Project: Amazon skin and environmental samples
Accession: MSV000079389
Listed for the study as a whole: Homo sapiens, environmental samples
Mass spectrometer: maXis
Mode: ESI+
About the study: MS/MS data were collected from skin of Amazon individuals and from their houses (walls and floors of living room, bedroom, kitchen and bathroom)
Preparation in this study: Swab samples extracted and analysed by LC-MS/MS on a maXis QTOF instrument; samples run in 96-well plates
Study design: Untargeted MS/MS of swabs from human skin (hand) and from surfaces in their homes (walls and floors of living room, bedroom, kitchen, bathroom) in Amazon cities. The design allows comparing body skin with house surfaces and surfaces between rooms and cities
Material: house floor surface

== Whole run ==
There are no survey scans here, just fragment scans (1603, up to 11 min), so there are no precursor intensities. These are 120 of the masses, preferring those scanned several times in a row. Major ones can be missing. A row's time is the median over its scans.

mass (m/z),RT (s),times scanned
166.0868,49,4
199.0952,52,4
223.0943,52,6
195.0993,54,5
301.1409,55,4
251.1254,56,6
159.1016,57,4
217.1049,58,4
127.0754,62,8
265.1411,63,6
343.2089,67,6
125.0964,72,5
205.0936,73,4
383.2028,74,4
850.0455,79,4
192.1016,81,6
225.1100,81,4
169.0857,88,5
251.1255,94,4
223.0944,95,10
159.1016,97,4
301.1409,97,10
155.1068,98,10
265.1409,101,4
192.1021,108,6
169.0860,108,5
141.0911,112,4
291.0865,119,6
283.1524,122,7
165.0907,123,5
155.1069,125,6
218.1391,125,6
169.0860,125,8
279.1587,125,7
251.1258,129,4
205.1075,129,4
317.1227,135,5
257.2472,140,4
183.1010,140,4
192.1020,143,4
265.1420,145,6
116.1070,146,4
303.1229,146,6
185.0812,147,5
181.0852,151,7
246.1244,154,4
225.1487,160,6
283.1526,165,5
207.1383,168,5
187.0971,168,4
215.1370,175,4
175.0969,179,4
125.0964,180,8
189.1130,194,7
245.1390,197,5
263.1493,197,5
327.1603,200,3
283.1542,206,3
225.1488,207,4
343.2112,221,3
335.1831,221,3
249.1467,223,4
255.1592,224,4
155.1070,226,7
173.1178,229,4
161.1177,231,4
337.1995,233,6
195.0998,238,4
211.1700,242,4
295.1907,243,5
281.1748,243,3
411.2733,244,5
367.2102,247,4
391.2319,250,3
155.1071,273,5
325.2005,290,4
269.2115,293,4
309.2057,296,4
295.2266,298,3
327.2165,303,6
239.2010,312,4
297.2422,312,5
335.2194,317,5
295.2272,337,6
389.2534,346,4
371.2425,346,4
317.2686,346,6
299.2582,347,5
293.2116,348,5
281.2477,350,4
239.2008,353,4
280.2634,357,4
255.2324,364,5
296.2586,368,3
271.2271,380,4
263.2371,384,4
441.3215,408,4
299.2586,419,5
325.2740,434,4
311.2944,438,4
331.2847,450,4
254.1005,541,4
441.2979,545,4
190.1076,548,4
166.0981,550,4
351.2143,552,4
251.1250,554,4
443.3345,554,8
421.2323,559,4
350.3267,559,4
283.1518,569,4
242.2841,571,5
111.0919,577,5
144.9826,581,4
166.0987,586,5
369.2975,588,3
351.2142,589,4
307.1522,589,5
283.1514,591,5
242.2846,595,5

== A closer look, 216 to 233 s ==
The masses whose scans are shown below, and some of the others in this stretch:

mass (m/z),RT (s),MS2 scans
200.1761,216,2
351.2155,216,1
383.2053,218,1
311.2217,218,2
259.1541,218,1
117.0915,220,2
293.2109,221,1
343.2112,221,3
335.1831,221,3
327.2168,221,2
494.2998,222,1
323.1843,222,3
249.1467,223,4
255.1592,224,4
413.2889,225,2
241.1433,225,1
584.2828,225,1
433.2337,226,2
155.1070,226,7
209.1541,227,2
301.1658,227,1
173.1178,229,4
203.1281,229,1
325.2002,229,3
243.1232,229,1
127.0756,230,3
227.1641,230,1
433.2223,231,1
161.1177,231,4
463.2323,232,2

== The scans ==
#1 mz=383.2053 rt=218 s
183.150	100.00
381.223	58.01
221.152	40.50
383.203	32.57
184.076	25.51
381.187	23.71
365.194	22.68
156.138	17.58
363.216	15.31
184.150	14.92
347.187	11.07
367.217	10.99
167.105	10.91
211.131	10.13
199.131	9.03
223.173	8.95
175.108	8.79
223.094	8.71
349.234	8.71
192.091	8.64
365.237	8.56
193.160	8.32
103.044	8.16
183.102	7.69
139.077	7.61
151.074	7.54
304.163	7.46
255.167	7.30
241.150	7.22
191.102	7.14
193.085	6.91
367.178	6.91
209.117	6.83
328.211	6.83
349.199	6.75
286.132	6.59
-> Neutral losses: H2O to 365.194, C6H10O5 to 221.152. Formula: undetermined. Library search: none.

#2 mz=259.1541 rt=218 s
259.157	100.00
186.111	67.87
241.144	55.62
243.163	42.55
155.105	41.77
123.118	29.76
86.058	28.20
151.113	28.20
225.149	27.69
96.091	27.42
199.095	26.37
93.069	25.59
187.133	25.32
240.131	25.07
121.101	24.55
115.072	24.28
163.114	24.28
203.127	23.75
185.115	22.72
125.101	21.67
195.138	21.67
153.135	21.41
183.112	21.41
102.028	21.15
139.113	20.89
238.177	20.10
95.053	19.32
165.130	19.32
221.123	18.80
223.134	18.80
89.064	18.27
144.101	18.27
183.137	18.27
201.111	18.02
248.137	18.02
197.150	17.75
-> Neutral losses: H2O to 241.144, 2 H2O to 223.134, CH2O2 + H2O to 195.138. Small ions: 139.113 C9H15O+, 121.101 C9H13+, 93.069 C7H9+. Formula: undetermined. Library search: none.

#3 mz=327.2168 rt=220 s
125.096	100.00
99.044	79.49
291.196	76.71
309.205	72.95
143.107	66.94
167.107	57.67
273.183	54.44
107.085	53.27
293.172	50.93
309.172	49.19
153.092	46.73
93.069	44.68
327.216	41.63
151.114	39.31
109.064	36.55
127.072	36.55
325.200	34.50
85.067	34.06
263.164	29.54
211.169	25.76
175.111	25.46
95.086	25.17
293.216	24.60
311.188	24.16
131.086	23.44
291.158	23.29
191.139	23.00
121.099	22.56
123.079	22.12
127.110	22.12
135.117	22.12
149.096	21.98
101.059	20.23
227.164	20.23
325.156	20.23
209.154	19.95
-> The ion is C18H31O5+.
Fragment ions: 93.069 = C7H9+ | 95.086 = C7H11+ | 99.044 = C5H7O2+ | 101.059 = C5H9O2+ | 107.085 = C8H11+ | 109.064 = C7H9O+ | 125.096 = C8H13O+ | 131.086 = C10H11+ | 135.117 = C10H15+ loss of C8H16O5 | 143.107 = C8H15O2+ loss of C10H16O3 | 149.096 = C10H13O+ loss of C8H18O4 | 153.092 = C9H13O2+ loss of C9H18O3 | 167.107 = C10H15O2+ loss of C8H16O3 | 175.111 = C12H15O+ | 209.154 = C13H21O2+ loss of C5H10O3 | 211.169 = C13H23O2+ loss of C5H8O3 | 227.164 = C13H23O3+ loss of C5H8O2 | 263.164 = C16H23O3+ | 291.196 = C18H27O3+ loss of 2 H2O | 309.205 = C18H29O4+ loss of H2O | 327.216 = C18H31O5+ (precursor)

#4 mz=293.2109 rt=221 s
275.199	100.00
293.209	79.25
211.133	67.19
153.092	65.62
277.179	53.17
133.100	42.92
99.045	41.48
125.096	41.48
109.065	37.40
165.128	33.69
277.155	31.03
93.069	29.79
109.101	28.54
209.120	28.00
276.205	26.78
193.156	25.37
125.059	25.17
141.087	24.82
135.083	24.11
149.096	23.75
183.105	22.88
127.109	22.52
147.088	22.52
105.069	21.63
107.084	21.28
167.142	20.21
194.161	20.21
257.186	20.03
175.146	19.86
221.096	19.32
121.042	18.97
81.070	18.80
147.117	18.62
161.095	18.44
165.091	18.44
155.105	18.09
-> The ion is C18H29O3+.
Fragment ions: 81.070 = C6H9+ | 93.069 = C7H9+ | 99.045 = C5H7O2+ loss of C13H22O | 109.065 = C7H9O+ loss of C11H20O2 | 109.101 = C8H13+ loss of C10H16O3 | 125.059 = C7H9O2+ loss of C11H20O | 125.096 = C8H13O+ loss of C10H16O2 | 133.100 = C10H13+ loss of C8H16O3 | 147.117 = C11H15+ loss of C7H14O3 | 149.096 = C10H13O+ loss of C8H16O2 | 153.092 = C9H13O2+ loss of C9H16O | 165.091 = C10H13O2+ loss of C8H16O | 165.128 = C11H17O+ loss of C7H12O2 | 211.133 = C12H19O3+ loss of C6H10 | 275.199 = C18H27O2+ loss of H2O | 277.179 = C17H25O3+ loss of CH4 | 293.209 = C18H29O3+ (precursor)

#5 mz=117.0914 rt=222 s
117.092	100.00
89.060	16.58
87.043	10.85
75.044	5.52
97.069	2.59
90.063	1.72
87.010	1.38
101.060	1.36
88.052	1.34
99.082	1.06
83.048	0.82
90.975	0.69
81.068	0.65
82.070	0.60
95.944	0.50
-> Ion C6H13O2+, likely [M+H]+ of C6H12O2; structure open. Likely class: Fatty Acyls.
Structure candidates for C6H12O2 [M+H]+, most likely first: hexanoate, CCCCCC(=O)O: 0.37 | 4-Methylvaleric acid, CC(C)CCC(=O)O: 0.07 | 2-Methylvaleric Acid, CCCC(C)C(=O)O: 0.04 | 2,2-dimethylbutyric acid, CCC(C)(C)C(=O)O: 0.03 | 2-ethylbutyric acid, CCC(CC)C(=O)O: 0.03 | something else: 0.46
Fragment ions: 75.044 = C3H7O2+ loss of C3H6 | 83.048 = C5H7O+ | 87.043 = C4H7O2+ loss of C2H6 | 89.060 = C4H9O2+ loss of C2H4 | 101.060 = C5H9O2+ loss of CH4 | 117.092 = C6H13O2+ (precursor)

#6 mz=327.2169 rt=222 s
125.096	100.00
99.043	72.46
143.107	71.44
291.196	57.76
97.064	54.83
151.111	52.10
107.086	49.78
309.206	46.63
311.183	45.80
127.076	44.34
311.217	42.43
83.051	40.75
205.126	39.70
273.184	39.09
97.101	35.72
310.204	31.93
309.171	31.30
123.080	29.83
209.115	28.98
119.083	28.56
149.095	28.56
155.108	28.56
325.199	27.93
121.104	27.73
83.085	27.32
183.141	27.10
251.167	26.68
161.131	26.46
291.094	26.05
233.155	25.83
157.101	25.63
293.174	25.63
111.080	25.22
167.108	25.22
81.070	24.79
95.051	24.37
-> Tentative composition C18H31O5+.
Fragment ions: 81.070 = C6H9+ | 83.085 = C6H11+ | 97.064 = C6H9O+ | 97.101 = C7H13+ | 99.043 = C5H7O2+ | 107.086 = C8H11+ | 111.080 = C7H11O+ | 123.080 = C8H11O+ | 125.096 = C8H13O+ | 127.076 = C7H11O2+ | 143.107 = C8H15O2+ loss of C10H16O3 | 151.111 = C10H15O+ loss of C8H16O4 | 157.101 = C12H13+ | 167.108 = C10H15O2+ loss of C8H16O3 | 233.155 = C15H21O2+ | 273.184 = C18H25O2+ loss of 3 H2O | 291.196 = C18H27O3+ loss of 2 H2O | 293.174 = C17H25O4+ | 309.206 = C18H29O4+ loss of H2O | 311.183 = C17H27O5+ loss of CH4

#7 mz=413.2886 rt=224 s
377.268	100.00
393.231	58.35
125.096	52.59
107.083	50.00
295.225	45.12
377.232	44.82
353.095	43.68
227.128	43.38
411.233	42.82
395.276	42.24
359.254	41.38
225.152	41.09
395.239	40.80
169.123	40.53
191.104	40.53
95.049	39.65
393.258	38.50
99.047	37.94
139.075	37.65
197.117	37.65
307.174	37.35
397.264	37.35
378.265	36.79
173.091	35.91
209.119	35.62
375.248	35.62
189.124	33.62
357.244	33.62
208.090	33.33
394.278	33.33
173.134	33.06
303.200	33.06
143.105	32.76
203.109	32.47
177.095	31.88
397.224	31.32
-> Tentative composition C23H41O6+. This scan alone may not settle the call. Much of the strong signal is not assigned to this ion.

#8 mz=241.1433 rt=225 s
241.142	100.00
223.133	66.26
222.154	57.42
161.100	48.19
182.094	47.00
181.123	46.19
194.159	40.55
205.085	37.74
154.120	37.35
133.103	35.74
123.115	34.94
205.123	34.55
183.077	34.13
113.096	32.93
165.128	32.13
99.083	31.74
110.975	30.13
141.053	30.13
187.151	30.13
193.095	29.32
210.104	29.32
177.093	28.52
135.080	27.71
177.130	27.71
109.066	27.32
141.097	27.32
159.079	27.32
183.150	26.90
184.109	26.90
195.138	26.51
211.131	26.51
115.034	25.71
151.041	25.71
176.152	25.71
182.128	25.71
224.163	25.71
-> Tentative composition C13H21O4+. Much of the strong signal is not assigned to this ion.

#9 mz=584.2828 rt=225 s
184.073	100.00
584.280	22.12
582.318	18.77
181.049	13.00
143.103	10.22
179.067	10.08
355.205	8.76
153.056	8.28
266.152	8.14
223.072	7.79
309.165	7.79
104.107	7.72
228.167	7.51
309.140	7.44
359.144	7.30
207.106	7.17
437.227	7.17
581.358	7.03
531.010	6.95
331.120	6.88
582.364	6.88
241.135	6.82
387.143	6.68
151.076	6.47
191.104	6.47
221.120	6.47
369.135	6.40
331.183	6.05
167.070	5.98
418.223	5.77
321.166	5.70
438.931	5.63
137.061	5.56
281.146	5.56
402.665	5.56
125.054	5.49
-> Small ions: 137.061 C8H9O2+, 104.107 C5H14NO+. Formula: undetermined. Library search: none.

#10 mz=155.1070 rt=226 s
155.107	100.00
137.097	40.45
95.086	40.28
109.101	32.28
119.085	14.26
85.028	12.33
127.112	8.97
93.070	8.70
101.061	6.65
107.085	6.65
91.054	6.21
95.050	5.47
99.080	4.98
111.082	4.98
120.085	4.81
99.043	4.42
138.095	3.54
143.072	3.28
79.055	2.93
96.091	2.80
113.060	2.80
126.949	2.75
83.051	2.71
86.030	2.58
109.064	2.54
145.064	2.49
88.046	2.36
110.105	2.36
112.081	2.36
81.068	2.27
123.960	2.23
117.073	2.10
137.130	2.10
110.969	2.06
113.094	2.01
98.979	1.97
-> The ion is C9H15O2+.
Fragment ions: 79.055 = C6H7+ loss of C3H8O2 | 85.028 = C4H5O2+ loss of C5H10 | 91.054 = C7H7+ | 93.070 = C7H9+ loss of C2H6O2 | 95.050 = C6H7O+ loss of C3H8O | 95.086 = C7H11+ loss of C2H4O2 | 99.043 = C5H7O2+ loss of C4H8 | 99.080 = C6H11O+ loss of C3H4O | 107.085 = C8H11+ loss of CH4O2 | 109.064 = C7H9O+ loss of C2H6O | 109.101 = C8H13+ loss of CH2O2 | 113.060 = C6H9O2+ loss of C3H6 | 119.085 = C9H11+ loss of 2 H2O | 127.112 = C8H15O+ loss of CO | 137.097 = C9H13O+ loss of H2O | 155.107 = C9H15O2+ (precursor)

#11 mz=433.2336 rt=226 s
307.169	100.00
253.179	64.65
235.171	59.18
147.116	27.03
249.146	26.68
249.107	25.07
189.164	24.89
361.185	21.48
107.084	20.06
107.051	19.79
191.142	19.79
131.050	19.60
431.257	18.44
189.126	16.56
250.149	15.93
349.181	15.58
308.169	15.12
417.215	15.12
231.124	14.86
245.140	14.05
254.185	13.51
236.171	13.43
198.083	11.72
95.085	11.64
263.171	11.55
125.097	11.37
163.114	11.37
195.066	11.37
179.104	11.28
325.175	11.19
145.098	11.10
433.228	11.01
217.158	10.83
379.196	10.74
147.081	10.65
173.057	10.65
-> Small ions: 147.116 C11H15+. Formula: undetermined. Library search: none.

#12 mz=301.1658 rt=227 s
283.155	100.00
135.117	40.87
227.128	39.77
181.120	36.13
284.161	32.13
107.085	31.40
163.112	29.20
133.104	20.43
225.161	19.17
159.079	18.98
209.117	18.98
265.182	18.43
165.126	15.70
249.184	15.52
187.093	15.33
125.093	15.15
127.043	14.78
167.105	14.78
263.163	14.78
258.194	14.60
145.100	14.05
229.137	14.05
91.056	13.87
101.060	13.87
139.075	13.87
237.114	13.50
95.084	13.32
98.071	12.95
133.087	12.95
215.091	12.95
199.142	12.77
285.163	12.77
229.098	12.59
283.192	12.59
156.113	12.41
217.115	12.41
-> Neutral losses: H2O to 283.155. Small ions: 163.112 C11H15O+, 135.117 C10H15+, 133.087 C6H13O3+, 107.085 C8H11+, 101.060 C5H9O2+, 98.071 C4H8N3+. Tentative formulas, best first: C16H21N4O2+ 0.43. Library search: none.

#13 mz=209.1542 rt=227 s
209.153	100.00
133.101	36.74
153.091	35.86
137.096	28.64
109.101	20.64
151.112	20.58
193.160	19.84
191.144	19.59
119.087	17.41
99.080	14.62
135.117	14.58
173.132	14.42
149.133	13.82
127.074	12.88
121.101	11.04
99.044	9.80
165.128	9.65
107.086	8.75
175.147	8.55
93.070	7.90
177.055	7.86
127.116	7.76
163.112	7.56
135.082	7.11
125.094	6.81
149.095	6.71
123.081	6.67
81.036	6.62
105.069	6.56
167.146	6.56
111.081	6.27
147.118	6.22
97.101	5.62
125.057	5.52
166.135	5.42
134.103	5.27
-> The ion is C13H21O2+.
Fragment ions: 93.070 = C7H9+ loss of C6H12O2 | 97.101 = C7H13+ loss of C6H8O2 | 99.044 = C5H7O2+ loss of C8H14 | 99.080 = C6H11O+ loss of C7H10O | 105.069 = C8H9+ loss of C5H12O2 | 107.086 = C8H11+ loss of C5H10O2 | 109.101 = C8H13+ loss of C5H8O2 | 111.081 = C7H11O+ loss of C6H10O | 121.101 = C9H13+ loss of C4H8O2 | 123.081 = C8H11O+ loss of C5H10O | 127.074 = C7H11O2+ loss of C6H10 | 133.101 = C10H13+ loss of C3H8O2 | 135.117 = C10H15+ loss of C3H6O2 | 137.096 = C9H13O+ loss of C4H8O | 149.133 = C11H17+ loss of C2H4O2 | 151.112 = C10H15O+ loss of C3H6O | 153.091 = C9H13O2+ loss of C4H8 | 163.112 = C11H15O+ loss of C2H6O | 165.128 = C11H17O+ loss of C2H4O | 173.132 = C13H17+ loss of 2 H2O | 191.144 = C13H19O+ loss of H2O | 209.153 = C13H21O2+ (precursor)

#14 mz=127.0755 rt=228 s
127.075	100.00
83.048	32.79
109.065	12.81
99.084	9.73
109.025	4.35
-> The ion is C7H11O2+.
Fragment ions: 83.048 = C5H7O+ loss of C2H4O | 109.065 = C7H9O+ loss of H2O | 127.075 = C7H11O2+ (precursor)

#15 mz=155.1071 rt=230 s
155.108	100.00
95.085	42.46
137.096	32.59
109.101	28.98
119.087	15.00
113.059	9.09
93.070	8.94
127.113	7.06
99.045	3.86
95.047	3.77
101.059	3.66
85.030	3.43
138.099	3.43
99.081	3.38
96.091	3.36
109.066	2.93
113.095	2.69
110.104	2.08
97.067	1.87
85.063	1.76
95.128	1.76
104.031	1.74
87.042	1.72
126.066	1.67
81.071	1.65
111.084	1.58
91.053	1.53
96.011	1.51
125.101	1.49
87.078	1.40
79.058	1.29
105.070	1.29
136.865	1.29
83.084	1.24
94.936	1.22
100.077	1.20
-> The ion is C9H15O2+.
Fragment ions: 93.070 = C7H9+ loss of C2H6O2 | 95.085 = C7H11+ loss of C2H4O2 | 99.045 = C5H7O2+ loss of C4H8 | 99.081 = C6H11O+ loss of C3H4O | 101.059 = C5H9O2+ loss of C4H6 | 109.101 = C8H13+ loss of CH2O2 | 113.059 = C6H9O2+ loss of C3H6 | 113.095 = C7H13O+ loss of C2H2O | 127.113 = C8H15O+ loss of CO | 137.096 = C9H13O+ loss of H2O | 155.108 = C9H15O2+ (precursor)

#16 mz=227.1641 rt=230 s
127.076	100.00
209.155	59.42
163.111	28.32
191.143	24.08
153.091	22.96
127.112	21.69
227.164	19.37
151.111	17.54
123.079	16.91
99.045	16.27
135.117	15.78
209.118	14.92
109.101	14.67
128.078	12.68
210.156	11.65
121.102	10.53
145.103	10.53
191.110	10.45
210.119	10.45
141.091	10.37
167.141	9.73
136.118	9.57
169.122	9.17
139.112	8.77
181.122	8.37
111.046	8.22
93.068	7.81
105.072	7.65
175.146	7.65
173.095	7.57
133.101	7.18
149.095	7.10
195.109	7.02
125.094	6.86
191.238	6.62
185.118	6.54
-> The ion is C13H23O3+.
Fragment ions: 99.045 = C5H7O2+ loss of C8H16O | 109.101 = C8H13+ loss of C5H10O3 | 123.079 = C8H11O+ loss of C5H12O2 | 127.076 = C7H11O2+ loss of C6H12O | 127.112 = C8H15O+ loss of C5H8O2 | 133.101 = C10H13+ | 135.117 = C10H15+ loss of C3H8O3 | 139.112 = C9H15O+ loss of C4H8O2 | 141.091 = C8H13O2+ loss of C5H10O | 149.095 = C10H13O+ | 151.111 = C10H15O+ loss of C3H8O2 | 153.091 = C9H13O2+ loss of C4H10O | 163.111 = C11H15O+ | 169.122 = C10H17O2+ loss of C3H6O | 181.122 = C11H17O2+ loss of C2H6O | 185.118 = C10H17O3+ loss of C3H6 | 191.143 = C13H19O+ loss of 2 H2O | 209.155 = C13H21O2+ loss of H2O | 227.164 = C13H23O3+ (precursor)

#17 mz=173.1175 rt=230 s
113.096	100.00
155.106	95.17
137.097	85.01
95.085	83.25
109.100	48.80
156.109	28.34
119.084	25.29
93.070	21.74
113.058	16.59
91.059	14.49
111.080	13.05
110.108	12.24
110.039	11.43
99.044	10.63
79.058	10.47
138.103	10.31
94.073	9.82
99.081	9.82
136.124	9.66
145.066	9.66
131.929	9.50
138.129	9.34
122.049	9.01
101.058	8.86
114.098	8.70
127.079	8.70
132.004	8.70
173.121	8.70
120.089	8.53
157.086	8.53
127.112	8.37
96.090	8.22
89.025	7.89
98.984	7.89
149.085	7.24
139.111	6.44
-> Ion C9H17O3+, likely [M+H]+ of C9H16O3; structure open.
Fragment ions: 93.070 = C7H9+ | 95.085 = C7H11+ loss of C2H6O3 | 99.044 = C5H7O2+ loss of C4H10O | 99.081 = C6H11O+ loss of C3H6O2 | 109.100 = C8H13+ loss of CH2O2 + H2O | 111.080 = C7H11O+ loss of C2H6O2 | 113.096 = C7H13O+ loss of C2H4O2 | 127.112 = C8H15O+ loss of CH2O2 | 137.097 = C9H13O+ loss of 2 H2O | 155.106 = C9H15O2+ loss of H2O | 157.086 = C8H13O3+ loss of CH4

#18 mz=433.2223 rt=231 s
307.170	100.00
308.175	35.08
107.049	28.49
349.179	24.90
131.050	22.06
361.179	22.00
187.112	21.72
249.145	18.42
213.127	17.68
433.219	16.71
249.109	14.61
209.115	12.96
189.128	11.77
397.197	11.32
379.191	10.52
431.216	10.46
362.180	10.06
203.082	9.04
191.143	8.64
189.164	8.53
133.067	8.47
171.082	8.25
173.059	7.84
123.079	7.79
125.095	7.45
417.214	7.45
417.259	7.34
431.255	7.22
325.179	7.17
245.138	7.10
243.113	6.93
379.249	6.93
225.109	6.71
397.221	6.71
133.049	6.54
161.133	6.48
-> Ion C24H33O7+, likely [M+H]+ of C24H32O7; structure open. This scan alone may not settle the call.
Fragment ions: 107.049 = C7H7O+ | 125.095 = C8H13O+ | 131.050 = C9H7O+ | 133.049 = C5H9O4+ | 161.133 = C12H17+ | 173.059 = C11H9O2+ | 187.112 = C13H15O+ | 189.128 = C13H17O+ | 189.164 = C14H21+ | 191.143 = C13H19O+ | 213.127 = C15H17O+ | 245.138 = C12H21O5+ loss of C12H12O2 | 307.170 = C21H23O2+ | 325.179 = C21H25O3+ loss of C3H8O4 | 349.179 = C23H25O3+ | 361.179 = C24H25O3+ | 379.191 = C24H27O4+ loss of 3 H2O | 433.219 = C24H33O7+ (precursor)

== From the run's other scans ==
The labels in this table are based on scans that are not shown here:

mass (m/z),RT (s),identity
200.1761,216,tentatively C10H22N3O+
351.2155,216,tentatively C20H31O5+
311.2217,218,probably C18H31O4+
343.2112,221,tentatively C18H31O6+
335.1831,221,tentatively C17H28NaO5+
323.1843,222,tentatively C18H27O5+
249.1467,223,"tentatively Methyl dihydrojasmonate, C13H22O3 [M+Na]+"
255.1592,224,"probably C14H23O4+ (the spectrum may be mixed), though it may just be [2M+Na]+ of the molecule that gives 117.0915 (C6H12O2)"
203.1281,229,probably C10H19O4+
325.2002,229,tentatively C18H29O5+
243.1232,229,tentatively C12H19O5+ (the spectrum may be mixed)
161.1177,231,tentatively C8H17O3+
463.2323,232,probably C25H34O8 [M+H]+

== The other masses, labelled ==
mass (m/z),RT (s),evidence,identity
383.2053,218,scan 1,unknown
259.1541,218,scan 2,unknown
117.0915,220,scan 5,probably C6H12O2 [M+H]+
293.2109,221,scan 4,C18H29O3+
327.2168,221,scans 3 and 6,C18H31O5+
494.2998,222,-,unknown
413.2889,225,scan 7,tentatively C23H41O6+ (the spectrum may be mixed)
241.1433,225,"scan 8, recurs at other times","tentatively C13H21O4+ (the spectrum may be mixed) (perhaps background, or a peak's tail)"
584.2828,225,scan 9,unknown
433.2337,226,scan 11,unknown
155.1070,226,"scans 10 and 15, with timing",probably [M+H-H2O]+ of the molecule that gives 173.1178 (C9H16O3)
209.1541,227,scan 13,C13H21O2+
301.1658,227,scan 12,unknown
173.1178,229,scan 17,probably C9H16O3 [M+H]+
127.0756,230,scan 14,C7H11O2+
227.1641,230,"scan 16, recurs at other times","C13H23O3+ (perhaps background, or a peak's tail)"
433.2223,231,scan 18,probably C24H32O7 [M+H]+

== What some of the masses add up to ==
- At 229 s, 2 masses probably come from one molecule, C9H16O3: 173.1178 [M+H]+ and 155.1070 [M+H-H2O]+.